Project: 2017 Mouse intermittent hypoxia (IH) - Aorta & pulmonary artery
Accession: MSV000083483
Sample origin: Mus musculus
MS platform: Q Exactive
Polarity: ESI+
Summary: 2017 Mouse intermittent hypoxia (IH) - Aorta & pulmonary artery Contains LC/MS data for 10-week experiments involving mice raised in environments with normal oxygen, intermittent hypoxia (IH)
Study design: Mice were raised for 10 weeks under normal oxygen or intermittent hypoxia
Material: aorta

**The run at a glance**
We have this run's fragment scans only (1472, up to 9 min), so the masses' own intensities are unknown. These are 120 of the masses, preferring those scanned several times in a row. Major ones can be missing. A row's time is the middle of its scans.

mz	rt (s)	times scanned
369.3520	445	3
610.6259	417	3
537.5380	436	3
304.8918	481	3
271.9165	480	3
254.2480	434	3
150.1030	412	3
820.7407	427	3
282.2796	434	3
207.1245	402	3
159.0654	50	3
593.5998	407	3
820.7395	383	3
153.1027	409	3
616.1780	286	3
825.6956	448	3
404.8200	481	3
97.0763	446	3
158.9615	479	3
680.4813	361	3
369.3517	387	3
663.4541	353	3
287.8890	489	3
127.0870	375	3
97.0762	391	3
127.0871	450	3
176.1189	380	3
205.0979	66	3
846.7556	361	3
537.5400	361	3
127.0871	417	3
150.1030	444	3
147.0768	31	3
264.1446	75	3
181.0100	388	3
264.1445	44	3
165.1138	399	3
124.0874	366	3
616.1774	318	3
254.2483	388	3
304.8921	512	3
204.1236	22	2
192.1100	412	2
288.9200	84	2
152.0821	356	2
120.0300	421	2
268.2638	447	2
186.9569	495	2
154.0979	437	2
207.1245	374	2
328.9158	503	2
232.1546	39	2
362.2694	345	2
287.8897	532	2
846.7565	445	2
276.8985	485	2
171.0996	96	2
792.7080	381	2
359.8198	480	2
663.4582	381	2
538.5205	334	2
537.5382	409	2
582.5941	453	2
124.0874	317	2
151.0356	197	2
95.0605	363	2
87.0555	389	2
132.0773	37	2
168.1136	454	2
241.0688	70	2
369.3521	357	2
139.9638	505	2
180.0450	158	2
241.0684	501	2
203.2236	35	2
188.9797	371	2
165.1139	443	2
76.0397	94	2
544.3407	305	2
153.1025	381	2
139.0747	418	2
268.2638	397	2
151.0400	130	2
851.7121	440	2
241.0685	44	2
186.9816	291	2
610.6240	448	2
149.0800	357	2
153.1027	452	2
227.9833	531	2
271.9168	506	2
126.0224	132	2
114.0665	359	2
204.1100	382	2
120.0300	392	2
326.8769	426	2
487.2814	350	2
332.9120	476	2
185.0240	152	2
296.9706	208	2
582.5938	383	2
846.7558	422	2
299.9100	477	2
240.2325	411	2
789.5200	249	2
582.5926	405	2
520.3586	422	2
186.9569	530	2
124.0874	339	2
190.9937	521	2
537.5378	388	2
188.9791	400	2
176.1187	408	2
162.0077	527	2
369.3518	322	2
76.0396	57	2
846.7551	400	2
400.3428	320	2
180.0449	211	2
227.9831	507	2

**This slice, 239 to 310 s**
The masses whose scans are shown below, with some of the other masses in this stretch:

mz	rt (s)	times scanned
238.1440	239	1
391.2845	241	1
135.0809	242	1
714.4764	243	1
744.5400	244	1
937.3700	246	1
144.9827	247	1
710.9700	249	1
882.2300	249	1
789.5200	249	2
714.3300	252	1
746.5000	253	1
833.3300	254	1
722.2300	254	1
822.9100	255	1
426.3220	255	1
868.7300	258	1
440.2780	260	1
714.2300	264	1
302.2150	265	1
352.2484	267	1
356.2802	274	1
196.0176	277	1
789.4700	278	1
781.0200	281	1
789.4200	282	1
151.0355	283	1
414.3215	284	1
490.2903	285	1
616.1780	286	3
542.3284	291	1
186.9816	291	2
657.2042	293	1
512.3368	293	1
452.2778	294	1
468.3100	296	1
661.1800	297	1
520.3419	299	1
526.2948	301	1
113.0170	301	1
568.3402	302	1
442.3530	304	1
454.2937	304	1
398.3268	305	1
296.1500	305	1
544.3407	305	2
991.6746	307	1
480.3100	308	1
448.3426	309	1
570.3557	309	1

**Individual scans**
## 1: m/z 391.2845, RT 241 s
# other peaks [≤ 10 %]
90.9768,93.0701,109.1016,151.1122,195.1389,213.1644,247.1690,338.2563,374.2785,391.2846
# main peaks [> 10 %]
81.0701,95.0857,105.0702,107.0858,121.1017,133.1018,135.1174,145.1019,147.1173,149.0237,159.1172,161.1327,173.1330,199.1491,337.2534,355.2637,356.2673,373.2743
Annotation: The ion is C24H39O4+.
Peaks:
- 81.0701 C6H9+
- 93.0701 C7H9+
- 95.0857 C7H11+
- 105.0702 C8H9+
- 107.0858 C8H11+
- 109.1016 C8H13+
- 121.1017 C9H13+
- 133.1018 C10H13+
- 135.1174 C10H15+
- 145.1019 C11H13+
- 147.1173 C11H15+
- 149.0237 C8H5O3+
- 159.1172 C12H15+
- 161.1327 C12H17+
- 173.1330 C13H17+
- 199.1491 C15H19+
- 213.1644 C16H21+
- 337.2534 C24H33O+ (loss of 3 H2O)
- 355.2637 C24H35O2+ (loss of 2 H2O)
- 373.2743 C24H37O3+ (loss of H2O)
- 391.2846 precursor

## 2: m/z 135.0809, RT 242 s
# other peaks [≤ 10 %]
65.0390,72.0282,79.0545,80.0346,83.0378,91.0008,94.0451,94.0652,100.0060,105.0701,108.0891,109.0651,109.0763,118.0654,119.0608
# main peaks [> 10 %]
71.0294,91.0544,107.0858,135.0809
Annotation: Ion C9H11O+, likely [M+H]+ of C9H10O; structure open.
Possible structures for C9H10O [M+H]+ (probability):
- 2,4-Dimethylbenzaldehyde, Cc1ccc(C=O)c(C)c1 (0.22)
- 3,4-Dimethylbenzaldehyde, Cc1ccc(C=O)cc1C (0.09)
- 3,5-Dimethylbenzaldehyde, Cc1cc(C)cc(C=O)c1 (0.05)
- 2,3-Dimethylbenzaldehyde, Cc1cccc(C=O)c1C (0.04)
- other (0.60)
Peaks:
- 79.0545 C6H7+ (loss of C3H4O)
- 91.0544 C7H7+ (loss of C2H4O)
- 105.0701 C8H9+ (loss of CH2O)
- 107.0858 C8H11+ (loss of CO)
- 135.0809 precursor

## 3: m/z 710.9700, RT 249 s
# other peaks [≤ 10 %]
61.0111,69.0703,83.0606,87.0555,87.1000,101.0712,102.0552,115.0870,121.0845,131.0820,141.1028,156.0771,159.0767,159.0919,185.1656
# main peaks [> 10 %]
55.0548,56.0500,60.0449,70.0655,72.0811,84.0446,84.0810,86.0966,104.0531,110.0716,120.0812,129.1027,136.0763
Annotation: Fragments with one fitting formula: 159.0919 C10H11N2+, 136.0763 C8H10NO+, 131.0820 C5H11N2O2+, 129.1027 C6H13N2O+, 120.0812 C8H10N+, 110.0716 C5H8N3+, 102.0552 C4H8NO2+, 101.0712 C4H9N2O+, 87.0555 C3H7N2O+, 86.0966 C5H12N+, 84.0810 C5H10N+, 84.0446 C4H6NO+, 72.0811 C4H10N+, 70.0655 C4H8N+, 69.0703 C5H9+, 60.0449 C2H6NO+, 56.0500 C3H6N+, 55.0548 C4H7+.

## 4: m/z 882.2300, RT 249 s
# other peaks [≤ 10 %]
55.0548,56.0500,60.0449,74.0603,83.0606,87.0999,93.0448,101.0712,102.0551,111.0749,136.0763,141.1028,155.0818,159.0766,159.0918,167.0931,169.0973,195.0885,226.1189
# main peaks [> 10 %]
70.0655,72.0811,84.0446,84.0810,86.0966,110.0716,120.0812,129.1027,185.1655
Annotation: Fragments with one fitting formula: 155.0818 C7H11N2O2+, 136.0763 C8H10NO+, 129.1027 C6H13N2O+, 120.0812 C8H10N+, 110.0716 C5H8N3+, 102.0551 C4H8NO2+, 93.0448 C5H5N2+, 86.0966 C5H12N+, 84.0810 C5H10N+, 84.0446 C4H6NO+, 83.0606 C4H7N2+, 74.0603 C3H8NO+, 72.0811 C4H10N+, 70.0655 C4H8N+, 60.0449 C2H6NO+, 56.0500 C3H6N+, 55.0548 C4H7+.

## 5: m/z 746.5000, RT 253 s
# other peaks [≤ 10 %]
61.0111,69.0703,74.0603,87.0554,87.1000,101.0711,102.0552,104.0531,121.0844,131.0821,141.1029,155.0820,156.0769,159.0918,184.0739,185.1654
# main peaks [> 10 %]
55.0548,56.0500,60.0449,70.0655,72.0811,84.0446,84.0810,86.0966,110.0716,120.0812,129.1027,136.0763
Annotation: Fragments with one fitting formula: 159.0918 C10H11N2+, 136.0763 C8H10NO+, 131.0821 C5H11N2O2+, 129.1027 C6H13N2O+, 120.0812 C8H10N+, 110.0716 C5H8N3+, 102.0552 C4H8NO2+, 101.0711 C4H9N2O+, 87.0554 C3H7N2O+, 86.0966 C5H12N+, 84.0810 C5H10N+, 84.0446 C4H6NO+, 72.0811 C4H10N+, 70.0655 C4H8N+, 60.0449 C2H6NO+, 56.0500 C3H6N+, 55.0548 C4H7+.

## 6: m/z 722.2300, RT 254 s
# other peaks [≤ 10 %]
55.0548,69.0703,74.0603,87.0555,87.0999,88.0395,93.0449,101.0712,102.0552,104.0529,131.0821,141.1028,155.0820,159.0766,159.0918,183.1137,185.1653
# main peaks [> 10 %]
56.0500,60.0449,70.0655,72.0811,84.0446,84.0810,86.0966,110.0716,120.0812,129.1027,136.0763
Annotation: Fragments with one fitting formula: 159.0918 C10H11N2+, 136.0763 C8H10NO+, 131.0821 C5H11N2O2+, 129.1027 C6H13N2O+, 120.0812 C8H10N+, 110.0716 C5H8N3+, 102.0552 C4H8NO2+, 101.0712 C4H9N2O+, 87.0555 C3H7N2O+, 86.0966 C5H12N+, 84.0810 C5H10N+, 84.0446 C4H6NO+, 74.0603 C3H8NO+, 72.0811 C4H10N+, 70.0655 C4H8N+, 60.0449 C2H6NO+, 56.0500 C3H6N+, 55.0548 C4H7+.

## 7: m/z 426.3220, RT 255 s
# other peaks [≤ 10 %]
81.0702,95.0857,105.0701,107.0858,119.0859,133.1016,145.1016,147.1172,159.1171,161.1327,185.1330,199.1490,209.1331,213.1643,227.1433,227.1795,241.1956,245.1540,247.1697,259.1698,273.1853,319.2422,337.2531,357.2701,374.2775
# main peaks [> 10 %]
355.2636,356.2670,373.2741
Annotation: [M+NH4]+ of cholic acid (C24H40O5); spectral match. CC(CCC(=O)O)C1CCC2C3C(O)CC4CC(O)CCC4(C)C3CC(O)C12C.
Peaks:
- 81.0702 C6H9+
- 95.0857 C7H11+
- 105.0701 C8H9+
- 107.0858 C8H11+
- 119.0859 C9H11+
- 133.1016 C10H13+
- 145.1016 C11H13+
- 147.1172 C11H15+
- 159.1171 C12H15+
- 161.1327 C12H17+
- 185.1330 C14H17+
- 199.1490 C15H19+
- 209.1331 C16H17+
- 213.1643 C16H21+
- 227.1433 C16H19O+
- 227.1795 C17H23+
- 337.2531 C24H33O+
- 355.2636 C24H35O2+
- 373.2741 C24H37O3+ (loss of 2 H2O + NH3)

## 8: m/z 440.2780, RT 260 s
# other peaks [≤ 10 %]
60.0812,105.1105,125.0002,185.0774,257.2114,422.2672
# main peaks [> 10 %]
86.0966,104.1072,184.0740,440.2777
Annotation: Lipid: LPC 12:0 (C20H42NO7P, [M+H]+). Branching and the place of the chain on the backbone are not determined.
Peaks:
- 60.0812 C3H10N+
- 86.0966 C5H12N+
- 104.1072 C5H14NO+
- 125.0002 C2H6O4P+
- 184.0740 C5H15NO4P+
- 422.2672 C20H41NO6P+ (loss of H2O)
- 440.2777 precursor

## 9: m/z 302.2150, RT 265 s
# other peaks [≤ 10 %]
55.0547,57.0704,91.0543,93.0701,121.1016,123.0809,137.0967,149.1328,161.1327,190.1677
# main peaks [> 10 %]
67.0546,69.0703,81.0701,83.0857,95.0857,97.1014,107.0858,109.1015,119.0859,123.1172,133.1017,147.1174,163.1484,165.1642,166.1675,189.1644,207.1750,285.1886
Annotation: Ion formula probably C16H32NO2S+.
Peaks:
- 55.0547 C4H7+
- 57.0704 C4H9+
- 67.0546 C5H7+
- 69.0703 C5H9+
- 81.0701 C6H9+
- 83.0857 C6H11+
- 91.0543 C7H7+
- 93.0701 C7H9+
- 95.0857 C7H11+
- 97.1014 C7H13+
- 107.0858 C8H11+
- 109.1015 C8H13+
- 119.0859 C9H11+
- 121.1016 C9H13+
- 123.0809 C8H11O+
- 123.1172 C9H15+
- 133.1017 C10H13+
- 137.0967 C9H13O+
- 147.1174 C11H15+
- 149.1328 C11H17+
- 161.1327 C12H17+
- 163.1484 C12H19+
- 165.1642 C12H21+
- 189.1644 C14H21+
- 207.1750 C14H23O+
- 285.1886 C16H29O2S+ (loss of NH3)

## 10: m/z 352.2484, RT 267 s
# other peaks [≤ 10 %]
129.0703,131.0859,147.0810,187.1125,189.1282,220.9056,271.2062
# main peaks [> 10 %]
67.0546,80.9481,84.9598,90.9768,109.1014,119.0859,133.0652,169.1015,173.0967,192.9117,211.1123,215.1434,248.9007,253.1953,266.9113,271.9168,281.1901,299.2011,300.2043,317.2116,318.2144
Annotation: Ion C20H34NO4+, likely [M+NH4]+ of C20H30O4; structure open.
Possible structures for C20H30O4 [M+NH4]+ (probability):
- prostaglandin J2, CCCCCC(O)C=CC1=C(C=CCCCCC(=O)O)CCC1=O (0.21)
- other (0.79)
Peaks:
- 67.0546 C5H7+
- 109.1014 C8H13+
- 119.0859 C9H11+
- 129.0703 C10H9+
- 131.0859 C10H11+
- 133.0652 C9H9O+
- 147.0810 C10H11O+
- 169.1015 C13H13+
- 173.0967 C12H13O+
- 187.1125 C13H15O+
- 189.1282 C13H17O+
- 253.1953 C19H25+
- 271.2062 C19H27O+
- 281.1901 C20H25O+
- 299.2011 C20H27O2+ (loss of 2 H2O + NH3)
- 317.2116 C20H29O3+ (loss of H2O + NH3)

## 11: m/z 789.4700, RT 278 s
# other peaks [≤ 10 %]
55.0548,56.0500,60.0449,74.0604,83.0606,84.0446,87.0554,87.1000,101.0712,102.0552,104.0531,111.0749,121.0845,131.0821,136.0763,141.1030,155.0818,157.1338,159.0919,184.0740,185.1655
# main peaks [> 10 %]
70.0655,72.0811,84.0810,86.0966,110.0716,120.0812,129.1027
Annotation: Fragments with one fitting formula: 155.0818 C7H11N2O2+, 136.0763 C8H10NO+, 129.1027 C6H13N2O+, 120.0812 C8H10N+, 110.0716 C5H8N3+, 102.0552 C4H8NO2+, 86.0966 C5H12N+, 84.0810 C5H10N+, 84.0446 C4H6NO+, 74.0604 C3H8NO+, 72.0811 C4H10N+, 70.0655 C4H8N+, 60.0449 C2H6NO+, 56.0500 C3H6N+, 55.0548 C4H7+.

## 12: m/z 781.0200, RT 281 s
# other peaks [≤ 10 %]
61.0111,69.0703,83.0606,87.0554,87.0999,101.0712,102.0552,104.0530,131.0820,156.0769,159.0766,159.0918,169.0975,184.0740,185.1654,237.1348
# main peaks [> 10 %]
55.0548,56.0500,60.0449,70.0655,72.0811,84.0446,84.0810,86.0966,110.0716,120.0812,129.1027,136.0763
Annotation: Fragments with one fitting formula: 159.0918 C10H11N2+, 136.0763 C8H10NO+, 131.0820 C5H11N2O2+, 129.1027 C6H13N2O+, 120.0812 C8H10N+, 110.0716 C5H8N3+, 102.0552 C4H8NO2+, 101.0712 C4H9N2O+, 87.0554 C3H7N2O+, 86.0966 C5H12N+, 84.0810 C5H10N+, 84.0446 C4H6NO+, 72.0811 C4H10N+, 70.0655 C4H8N+, 69.0703 C5H9+, 60.0449 C2H6NO+, 56.0500 C3H6N+, 55.0548 C4H7+.

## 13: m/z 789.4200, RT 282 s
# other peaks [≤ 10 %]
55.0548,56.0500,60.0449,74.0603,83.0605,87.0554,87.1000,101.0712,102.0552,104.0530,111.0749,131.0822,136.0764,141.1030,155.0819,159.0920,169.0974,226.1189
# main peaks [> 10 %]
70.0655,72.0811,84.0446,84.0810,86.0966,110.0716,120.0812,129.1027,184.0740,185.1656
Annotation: Fragments with one fitting formula: 159.0920 C10H11N2+, 155.0819 C7H11N2O2+, 136.0764 C8H10NO+, 131.0822 C5H11N2O2+, 129.1027 C6H13N2O+, 120.0812 C8H10N+, 110.0716 C5H8N3+, 102.0552 C4H8NO2+, 86.0966 C5H12N+, 84.0810 C5H10N+, 84.0446 C4H6NO+, 74.0603 C3H8NO+, 72.0811 C4H10N+, 70.0655 C4H8N+, 60.0449 C2H6NO+, 56.0500 C3H6N+, 55.0548 C4H7+.

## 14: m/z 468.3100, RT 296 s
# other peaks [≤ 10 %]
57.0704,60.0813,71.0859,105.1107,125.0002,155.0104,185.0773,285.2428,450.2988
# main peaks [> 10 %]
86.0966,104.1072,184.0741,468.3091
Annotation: Lipid: LPC 14:0 (C22H46NO7P, [M+H]+).
Peaks:
- 60.0813 C3H10N+
- 86.0966 C5H12N+
- 104.1072 C5H14NO+
- 125.0002 C2H6O4P+
- 184.0741 C5H15NO4P+
- 285.2428 C17H33O3+
- 450.2988 C22H45NO6P+ (loss of H2O)
- 468.3091 precursor

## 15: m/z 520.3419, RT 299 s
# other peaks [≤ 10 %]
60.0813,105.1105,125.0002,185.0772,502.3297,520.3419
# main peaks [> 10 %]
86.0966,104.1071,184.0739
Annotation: LPC 18:2, C26H50NO7P, [M+H]+; lysophosphatidylcholine by its class-specific fragments. Double-bond position and branching are not determined.
Peaks:
- 86.0966 C5H12N+
- 104.1071 C5H14NO+
- 125.0002 C2H6O4P+
- 184.0739 C5H15NO4P+
- 520.3419 precursor

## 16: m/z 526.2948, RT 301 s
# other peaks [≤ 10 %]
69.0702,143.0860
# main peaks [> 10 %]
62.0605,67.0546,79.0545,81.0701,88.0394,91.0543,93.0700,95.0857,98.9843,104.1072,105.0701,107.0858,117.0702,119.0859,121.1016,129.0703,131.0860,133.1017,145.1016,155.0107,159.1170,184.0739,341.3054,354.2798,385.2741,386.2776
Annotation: The ion is C27H45NO7P+.
Peaks:
- 62.0605 C2H8NO+
- 67.0546 C5H7+
- 69.0702 C5H9+
- 79.0545 C6H7+
- 81.0701 C6H9+
- 88.0394 C3H6NO2+
- 91.0543 C7H7+
- 93.0700 C7H9+
- 95.0857 C7H11+
- 98.9843 H4O4P+
- 104.1072 C5H14NO+
- 105.0701 C8H9+
- 107.0858 C8H11+
- 117.0702 C9H9+
- 119.0859 C9H11+
- 121.1016 C9H13+
- 129.0703 C10H9+
- 131.0860 C10H11+
- 133.1017 C10H13+
- 143.0860 C11H11+
- 145.1016 C11H13+
- 155.0107 C3H8O5P+
- 159.1170 C12H15+
- 184.0739 C5H15NO4P+
- 341.3054 C21H41O3+
- 354.2798 C24H36NO+
- 385.2741 C25H37O3+

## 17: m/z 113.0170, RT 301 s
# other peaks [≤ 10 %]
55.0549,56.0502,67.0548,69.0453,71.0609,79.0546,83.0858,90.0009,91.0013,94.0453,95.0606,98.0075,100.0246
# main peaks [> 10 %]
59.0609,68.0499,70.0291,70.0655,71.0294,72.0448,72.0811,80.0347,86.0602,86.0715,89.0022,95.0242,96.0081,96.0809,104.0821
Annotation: No annotation.

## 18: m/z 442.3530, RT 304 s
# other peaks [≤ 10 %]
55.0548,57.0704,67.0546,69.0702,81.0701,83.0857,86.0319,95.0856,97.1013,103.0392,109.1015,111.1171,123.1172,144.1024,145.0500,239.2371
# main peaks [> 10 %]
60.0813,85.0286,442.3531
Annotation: CAR 18:1;O, C25H47NO5, [M+H]+; acylcarnitine by its class-specific fragments. Only the carbons, unsaturation and extra oxygens of the chain are known.
Peaks:
- 60.0813 C3H10N+
- 85.0286 C4H5O2+
- 145.0500 C6H9O4+
- 442.3531 precursor

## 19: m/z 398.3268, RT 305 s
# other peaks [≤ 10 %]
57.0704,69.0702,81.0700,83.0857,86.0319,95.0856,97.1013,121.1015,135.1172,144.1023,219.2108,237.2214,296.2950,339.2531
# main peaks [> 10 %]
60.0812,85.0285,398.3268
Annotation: The ion is C23H44NO4+. Class: Fatty Acyls.
Peaks:
- 60.0812 C3H10N+
- 85.0285 C4H5O2+
- 398.3268 precursor

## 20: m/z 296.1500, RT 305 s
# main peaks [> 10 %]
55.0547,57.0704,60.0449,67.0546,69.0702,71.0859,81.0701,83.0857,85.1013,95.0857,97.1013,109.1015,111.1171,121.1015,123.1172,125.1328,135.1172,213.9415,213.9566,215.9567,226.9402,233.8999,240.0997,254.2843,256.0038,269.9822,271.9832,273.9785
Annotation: Ion formula probably C15H22NO5+.
Peaks:
- 55.0547 C4H7+
- 57.0704 C4H9+
- 60.0449 C2H6NO+
- 67.0546 C5H7+
- 69.0702 C5H9+
- 71.0859 C5H11+
- 81.0701 C6H9+
- 83.0857 C6H11+
- 85.1013 C6H13+
- 95.0857 C7H11+
- 97.1013 C7H13+
- 109.1015 C8H13+
- 111.1171 C8H15+
- 121.1015 C9H13+
- 123.1172 C9H15+
- 125.1328 C9H17+
- 135.1172 C10H15+
- 240.0997 C12H16O5+•

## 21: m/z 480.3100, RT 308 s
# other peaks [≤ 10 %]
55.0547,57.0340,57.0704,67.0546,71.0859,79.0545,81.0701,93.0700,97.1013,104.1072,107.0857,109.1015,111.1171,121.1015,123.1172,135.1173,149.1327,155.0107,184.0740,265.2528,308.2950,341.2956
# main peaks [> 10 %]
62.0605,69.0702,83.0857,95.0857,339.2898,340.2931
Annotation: Appears at about the same time as scan 18, and the two masses fit one molecule, C25H47NO5, as [M+H]+ there and [M+K]+ here. Going by this scan only: [M+H]+ of LPE 18:1, C23H46NO7P (rule-based lipid annotation).
Peaks:
- 55.0547 C4H7+
- 57.0340 C3H5O+
- 57.0704 C4H9+
- 62.0605 C2H8NO+
- 67.0546 C5H7+
- 69.0702 C5H9+
- 81.0701 C6H9+
- 83.0857 C6H11+
- 95.0857 C7H11+
- 97.1013 C7H13+
- 109.1015 C8H13+
- 121.1015 C9H13+
- 135.1173 C10H15+
- 155.0107 C3H8O5P+
- 308.2950 C20H38NO+
- 339.2898 C21H39O3+

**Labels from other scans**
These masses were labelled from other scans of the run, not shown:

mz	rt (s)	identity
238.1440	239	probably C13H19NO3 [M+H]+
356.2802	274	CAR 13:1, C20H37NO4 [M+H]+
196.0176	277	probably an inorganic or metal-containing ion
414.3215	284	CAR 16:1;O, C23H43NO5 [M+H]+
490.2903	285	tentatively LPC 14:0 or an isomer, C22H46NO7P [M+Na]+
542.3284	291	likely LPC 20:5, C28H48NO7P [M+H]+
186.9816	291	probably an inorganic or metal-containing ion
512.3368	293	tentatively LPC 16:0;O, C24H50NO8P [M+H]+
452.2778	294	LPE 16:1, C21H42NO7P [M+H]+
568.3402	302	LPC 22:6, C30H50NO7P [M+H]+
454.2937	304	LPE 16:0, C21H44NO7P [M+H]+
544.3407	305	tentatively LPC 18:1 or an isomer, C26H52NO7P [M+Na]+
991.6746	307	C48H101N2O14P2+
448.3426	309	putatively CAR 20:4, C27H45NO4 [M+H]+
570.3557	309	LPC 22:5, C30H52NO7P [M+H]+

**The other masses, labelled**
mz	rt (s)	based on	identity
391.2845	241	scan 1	C24H39O4+
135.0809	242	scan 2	probably C9H10O [M+H]+
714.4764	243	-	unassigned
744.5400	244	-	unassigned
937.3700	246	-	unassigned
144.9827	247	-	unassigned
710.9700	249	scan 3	unassigned
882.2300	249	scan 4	unassigned
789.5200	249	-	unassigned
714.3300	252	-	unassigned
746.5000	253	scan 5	unassigned
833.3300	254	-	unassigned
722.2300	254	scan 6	unassigned
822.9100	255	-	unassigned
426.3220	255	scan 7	putatively cholic acid, C24H40O5 [M+NH4]+
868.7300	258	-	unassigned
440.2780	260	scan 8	LPC 12:0, C20H42NO7P [M+H]+
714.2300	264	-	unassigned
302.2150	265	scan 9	tentatively C16H32NO2S+
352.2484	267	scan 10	probably C20H30O4 [M+NH4]+
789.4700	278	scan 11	unassigned
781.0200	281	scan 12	unassigned
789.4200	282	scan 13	unassigned
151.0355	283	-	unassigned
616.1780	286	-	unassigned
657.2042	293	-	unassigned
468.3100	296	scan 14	LPC 14:0, C22H46NO7P [M+H]+
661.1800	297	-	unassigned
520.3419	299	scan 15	LPC 18:2, C26H50NO7P [M+H]+
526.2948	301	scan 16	C27H45NO7P+
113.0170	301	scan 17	unassigned
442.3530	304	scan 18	CAR 18:1;O, C25H47NO5 [M+H]+
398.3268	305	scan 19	C23H44NO4+
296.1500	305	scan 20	tentatively C15H22NO5+
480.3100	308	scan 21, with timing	LPE 18:1, C23H46NO7P [M+H]+, though it may just be [M+K]+ of the molecule that gives 442.3530 (CAR 18:1;O)